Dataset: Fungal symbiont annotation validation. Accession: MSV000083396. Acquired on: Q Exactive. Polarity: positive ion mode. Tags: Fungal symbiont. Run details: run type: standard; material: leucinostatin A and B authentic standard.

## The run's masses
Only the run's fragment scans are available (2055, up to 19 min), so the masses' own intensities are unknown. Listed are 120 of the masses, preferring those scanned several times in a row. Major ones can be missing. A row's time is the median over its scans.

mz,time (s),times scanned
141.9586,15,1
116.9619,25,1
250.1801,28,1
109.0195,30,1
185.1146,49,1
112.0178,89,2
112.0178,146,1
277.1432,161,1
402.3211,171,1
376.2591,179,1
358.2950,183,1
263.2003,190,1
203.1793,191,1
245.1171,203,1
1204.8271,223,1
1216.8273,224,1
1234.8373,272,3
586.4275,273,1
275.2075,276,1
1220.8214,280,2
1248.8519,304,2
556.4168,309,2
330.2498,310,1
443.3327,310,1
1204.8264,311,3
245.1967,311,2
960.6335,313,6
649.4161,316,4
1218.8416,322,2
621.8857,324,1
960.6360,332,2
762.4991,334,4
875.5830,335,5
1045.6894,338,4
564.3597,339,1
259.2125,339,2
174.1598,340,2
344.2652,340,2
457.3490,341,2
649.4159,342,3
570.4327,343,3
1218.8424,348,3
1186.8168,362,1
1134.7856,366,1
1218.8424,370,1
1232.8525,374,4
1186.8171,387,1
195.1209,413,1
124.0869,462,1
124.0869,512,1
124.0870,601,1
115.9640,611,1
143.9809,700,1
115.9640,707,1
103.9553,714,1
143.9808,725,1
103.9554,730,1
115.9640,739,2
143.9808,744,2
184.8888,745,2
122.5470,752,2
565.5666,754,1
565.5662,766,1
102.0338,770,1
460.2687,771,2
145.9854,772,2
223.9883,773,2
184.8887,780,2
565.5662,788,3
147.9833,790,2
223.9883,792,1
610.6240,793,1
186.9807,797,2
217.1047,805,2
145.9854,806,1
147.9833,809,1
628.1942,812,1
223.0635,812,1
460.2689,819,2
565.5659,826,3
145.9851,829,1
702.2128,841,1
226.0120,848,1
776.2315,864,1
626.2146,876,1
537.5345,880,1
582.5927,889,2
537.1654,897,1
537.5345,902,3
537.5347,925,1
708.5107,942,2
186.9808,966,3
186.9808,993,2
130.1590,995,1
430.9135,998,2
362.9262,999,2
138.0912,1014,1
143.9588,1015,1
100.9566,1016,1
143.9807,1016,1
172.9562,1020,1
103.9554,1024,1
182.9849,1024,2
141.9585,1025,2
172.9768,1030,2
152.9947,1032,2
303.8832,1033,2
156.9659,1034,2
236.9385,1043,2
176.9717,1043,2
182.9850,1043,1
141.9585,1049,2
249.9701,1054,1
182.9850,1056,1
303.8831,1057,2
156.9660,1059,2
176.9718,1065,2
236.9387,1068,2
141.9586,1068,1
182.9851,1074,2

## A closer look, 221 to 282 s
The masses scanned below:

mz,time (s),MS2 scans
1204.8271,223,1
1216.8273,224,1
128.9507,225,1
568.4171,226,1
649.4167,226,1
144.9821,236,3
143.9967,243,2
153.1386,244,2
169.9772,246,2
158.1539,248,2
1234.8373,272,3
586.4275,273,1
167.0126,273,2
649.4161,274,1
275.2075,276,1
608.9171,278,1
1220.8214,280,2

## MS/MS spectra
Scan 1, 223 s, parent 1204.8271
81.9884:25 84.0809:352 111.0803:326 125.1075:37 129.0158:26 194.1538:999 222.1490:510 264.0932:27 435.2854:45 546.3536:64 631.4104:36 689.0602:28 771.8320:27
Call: Level 2: Leucinostatin B | C61H109N11O13 | [M+H]+ | CCC(=O)CC(O)CC(C)CC(NC(=O)C1CC(C)CN1C(=O)C=CC(C)CC)C(=O)NC(C(=O)NC(C)(C)C(=O)NC(CC(C)C)C(=O)NC(CC(C)C)C(=O)NC(C)(C)C(=O)NC(C)(C)C(=O)NCCC(=O)NC(C)CNC)C(O)C(C)C Stereochemistry is not determined. Compound class: Carboxylic acids and derivatives.
Peaks: 84.0809: C5H10N+; 111.0803: C7H11O+; 125.1075: C7H13N2+; 194.1538: C12H20NO+; 222.1490: C13H20NO2+

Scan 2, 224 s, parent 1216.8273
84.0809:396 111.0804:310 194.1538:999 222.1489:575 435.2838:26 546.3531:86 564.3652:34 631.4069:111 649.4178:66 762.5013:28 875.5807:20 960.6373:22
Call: C62H110N11O13+; most likely C62H109N11O13 as [M+H]+. No structure assigned. Confidence 0.86.
Candidates for C62H109N11O13 [M+H]+, with the chance of each: CCC(=O)CC(O)CC(C)CC(NC(=O)C1CC(C)CN1C(=O)C=CC(C)CC)C(=O)NC(C(=O)NC(C)(C)C(=O)NC(CC(C)C)C(=O)NC(CC(C)C)C(=O)NC(C)(C)C(=O)NC(C)(C)C(=O)NCCC(=O)N1CCN(C)CC1)C(O)C(C)C (in silico): 0.13; none of these: 0.87
Peaks: 84.0809: C5H10N+; 111.0804: C7H11O+; 194.1538: C12H20NO+; 222.1489: C13H20NO2+

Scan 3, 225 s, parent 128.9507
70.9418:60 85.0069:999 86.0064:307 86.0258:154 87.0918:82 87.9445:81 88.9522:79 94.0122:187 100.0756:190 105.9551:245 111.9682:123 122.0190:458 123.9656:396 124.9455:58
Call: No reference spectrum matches. No formula scored well.

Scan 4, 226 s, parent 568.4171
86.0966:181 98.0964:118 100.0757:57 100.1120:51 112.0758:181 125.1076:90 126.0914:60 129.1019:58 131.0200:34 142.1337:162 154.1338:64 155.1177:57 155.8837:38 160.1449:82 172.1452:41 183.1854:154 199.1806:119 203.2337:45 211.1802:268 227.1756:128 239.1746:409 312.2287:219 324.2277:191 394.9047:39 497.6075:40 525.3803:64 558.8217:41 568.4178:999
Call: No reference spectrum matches. No formula scored well.

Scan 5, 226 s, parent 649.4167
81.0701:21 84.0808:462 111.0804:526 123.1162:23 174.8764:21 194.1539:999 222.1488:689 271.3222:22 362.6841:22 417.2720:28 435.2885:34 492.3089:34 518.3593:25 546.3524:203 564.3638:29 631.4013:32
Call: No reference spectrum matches. Tentative formulas, best first: C34H57N4O8+, score 0.20.

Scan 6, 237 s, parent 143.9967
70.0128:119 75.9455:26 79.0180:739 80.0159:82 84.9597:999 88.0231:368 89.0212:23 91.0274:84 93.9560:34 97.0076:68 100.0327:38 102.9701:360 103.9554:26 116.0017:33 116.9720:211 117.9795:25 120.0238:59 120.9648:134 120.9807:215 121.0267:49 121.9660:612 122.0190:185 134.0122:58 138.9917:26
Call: Likely inorganic or metal-containing ion. A better scan would help confirm this. Confidence 0.78.

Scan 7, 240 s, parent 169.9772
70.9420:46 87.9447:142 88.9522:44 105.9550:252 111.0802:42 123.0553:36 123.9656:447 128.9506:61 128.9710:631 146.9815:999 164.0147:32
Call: Likely inorganic or metal-containing ion. Confidence 0.80.

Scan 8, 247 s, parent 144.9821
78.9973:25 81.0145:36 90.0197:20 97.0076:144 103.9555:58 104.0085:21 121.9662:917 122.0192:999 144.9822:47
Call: Likely inorganic or metal-containing ion. A better scan would help confirm this. Confidence 0.78.

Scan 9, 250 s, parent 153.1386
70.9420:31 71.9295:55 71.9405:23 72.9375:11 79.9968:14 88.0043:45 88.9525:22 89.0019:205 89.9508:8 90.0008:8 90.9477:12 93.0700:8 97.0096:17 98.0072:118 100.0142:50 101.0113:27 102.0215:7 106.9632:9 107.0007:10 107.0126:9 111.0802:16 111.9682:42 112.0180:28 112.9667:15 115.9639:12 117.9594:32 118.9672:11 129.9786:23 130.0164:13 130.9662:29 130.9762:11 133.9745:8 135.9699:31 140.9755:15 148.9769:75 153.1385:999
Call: Ion formula probably C9H17N2+. The call may need more than this one scan.

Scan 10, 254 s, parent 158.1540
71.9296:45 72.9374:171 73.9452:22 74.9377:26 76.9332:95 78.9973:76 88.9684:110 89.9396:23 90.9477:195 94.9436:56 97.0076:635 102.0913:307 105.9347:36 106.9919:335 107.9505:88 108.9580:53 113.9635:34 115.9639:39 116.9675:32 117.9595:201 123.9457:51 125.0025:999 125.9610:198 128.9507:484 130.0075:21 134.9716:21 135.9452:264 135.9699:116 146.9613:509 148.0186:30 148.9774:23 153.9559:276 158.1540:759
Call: Ion formula probably C9H20NO+. Much of the strong signal is not assigned to this ion.

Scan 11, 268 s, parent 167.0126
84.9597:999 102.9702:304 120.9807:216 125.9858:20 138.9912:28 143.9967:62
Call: Likely inorganic or metal-containing ion. Confidence 0.80.

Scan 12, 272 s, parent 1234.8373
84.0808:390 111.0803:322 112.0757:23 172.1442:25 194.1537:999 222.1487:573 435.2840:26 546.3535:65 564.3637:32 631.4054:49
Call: Ion formula C62H112N11O14+; adduct and structure open. Confidence 1.00. Likely class: Peptidomimetics.
Peaks: 84.0808: C5H10N+; 111.0803: C7H11O+; 194.1537: C12H20NO+; 222.1487: C13H20NO2+

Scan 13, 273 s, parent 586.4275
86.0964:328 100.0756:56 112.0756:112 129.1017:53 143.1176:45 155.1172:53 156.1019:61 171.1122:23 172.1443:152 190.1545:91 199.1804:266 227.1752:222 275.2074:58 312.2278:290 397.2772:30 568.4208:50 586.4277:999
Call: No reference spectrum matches. No formula scored well.

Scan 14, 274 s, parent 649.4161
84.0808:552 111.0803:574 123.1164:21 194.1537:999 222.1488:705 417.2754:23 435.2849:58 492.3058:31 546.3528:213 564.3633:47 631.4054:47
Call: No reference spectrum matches. Tentative formulas, best first: C34H57N4O8+, score 0.62. If right, neutral C34H56N4O8, [M+H]+. If C34H57N4O8+: assigned product ions: 631.4054 C34H55N4O7+, 564.3633 C30H50N3O7+, 546.3528 C30H48N3O6+, 435.2849 C24H39N2O5+, 222.1488 C13H20NO2+, 194.1537 C12H20NO+, 111.0803 C7H11O+, 84.0808 C5H10N+.

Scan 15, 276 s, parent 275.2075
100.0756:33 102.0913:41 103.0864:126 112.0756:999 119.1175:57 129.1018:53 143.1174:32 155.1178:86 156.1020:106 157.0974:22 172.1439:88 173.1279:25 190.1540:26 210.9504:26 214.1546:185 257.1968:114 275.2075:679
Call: Precursor ion composition C12H27N4O3+; no structure assigned.
Peaks: 102.0913: C5H12NO+; 103.0864: C4H11N2O+; 112.0756: C6H10NO+; 119.1175: C5H15N2O+; 129.1018: C6H13N2O+; 155.1178: C8H15N2O+; 156.1020: C8H14NO2+; 172.1439: C8H18N3O+; 214.1546: C10H20N3O2+; 257.1968: C12H25N4O2+; 275.2075: C12H27N4O3+ precursor

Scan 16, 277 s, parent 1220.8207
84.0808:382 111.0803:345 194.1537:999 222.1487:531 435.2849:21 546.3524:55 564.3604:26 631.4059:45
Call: Level 3: related to the [M+H]+ ion of Leucinostatin K, CCC(=O)CC(O)CC(C)CC(NC(=O)C1CC(C)CN1C(=O)C=CC(C)CC)C(=O)NC(C(=O)NC(C)(C)C(=O)NC(CC(C)C)C(=O)NC(CC(C)C)C(=O)NC(C)(C)C(=O)NC(C)(C)C(=O)NCCC(=O)NC(C)C[N+](C)(C)[O-])C(O)C(C)C, with -CH2 (-14.0157 Da). Likely C61H109N11O14, observed as [M+H]+. Likely change: one CH2 fewer (demethylated form or lower homolog).
Peaks: 84.0808: C5H10N+; 111.0803: C7H11O+; 194.1537: C12H20NO+; 222.1487: C13H20NO2+; 435.2849: C24H39N2O5+

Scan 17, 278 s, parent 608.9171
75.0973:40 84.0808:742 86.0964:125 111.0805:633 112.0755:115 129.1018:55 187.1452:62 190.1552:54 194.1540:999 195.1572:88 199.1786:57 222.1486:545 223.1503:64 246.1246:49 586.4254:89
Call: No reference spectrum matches. No formula scored well.

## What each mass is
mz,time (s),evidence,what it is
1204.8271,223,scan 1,"putatively Leucinostatin B or an isomer, C61H109N11O13 [M+H]+"
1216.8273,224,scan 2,probably C62H109N11O13 [M+H]+
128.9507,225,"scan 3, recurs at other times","unknown (perhaps background, or a peak's tail)"
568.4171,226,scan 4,unknown
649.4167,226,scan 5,unknown
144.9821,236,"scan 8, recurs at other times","probably an inorganic or metal-containing ion (perhaps background, or a peak's tail)"
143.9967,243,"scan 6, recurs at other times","probably an inorganic or metal-containing ion (perhaps background, or a peak's tail)"
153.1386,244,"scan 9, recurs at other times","tentatively C9H17N2+ (perhaps background, or a peak's tail)"
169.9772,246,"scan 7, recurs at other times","probably an inorganic or metal-containing ion (perhaps background, or a peak's tail)"
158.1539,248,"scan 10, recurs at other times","tentatively C9H20NO+ (the spectrum may be mixed) (perhaps background, or a peak's tail)"
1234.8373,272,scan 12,C62H112N11O14+
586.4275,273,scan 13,unknown
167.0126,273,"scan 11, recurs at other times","probably an inorganic or metal-containing ion (perhaps background, or a peak's tail)"
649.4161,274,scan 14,unknown
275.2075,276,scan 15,C12H27N4O3+
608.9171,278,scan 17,unknown
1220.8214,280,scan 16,probably C61H109N11O14 [M+H]+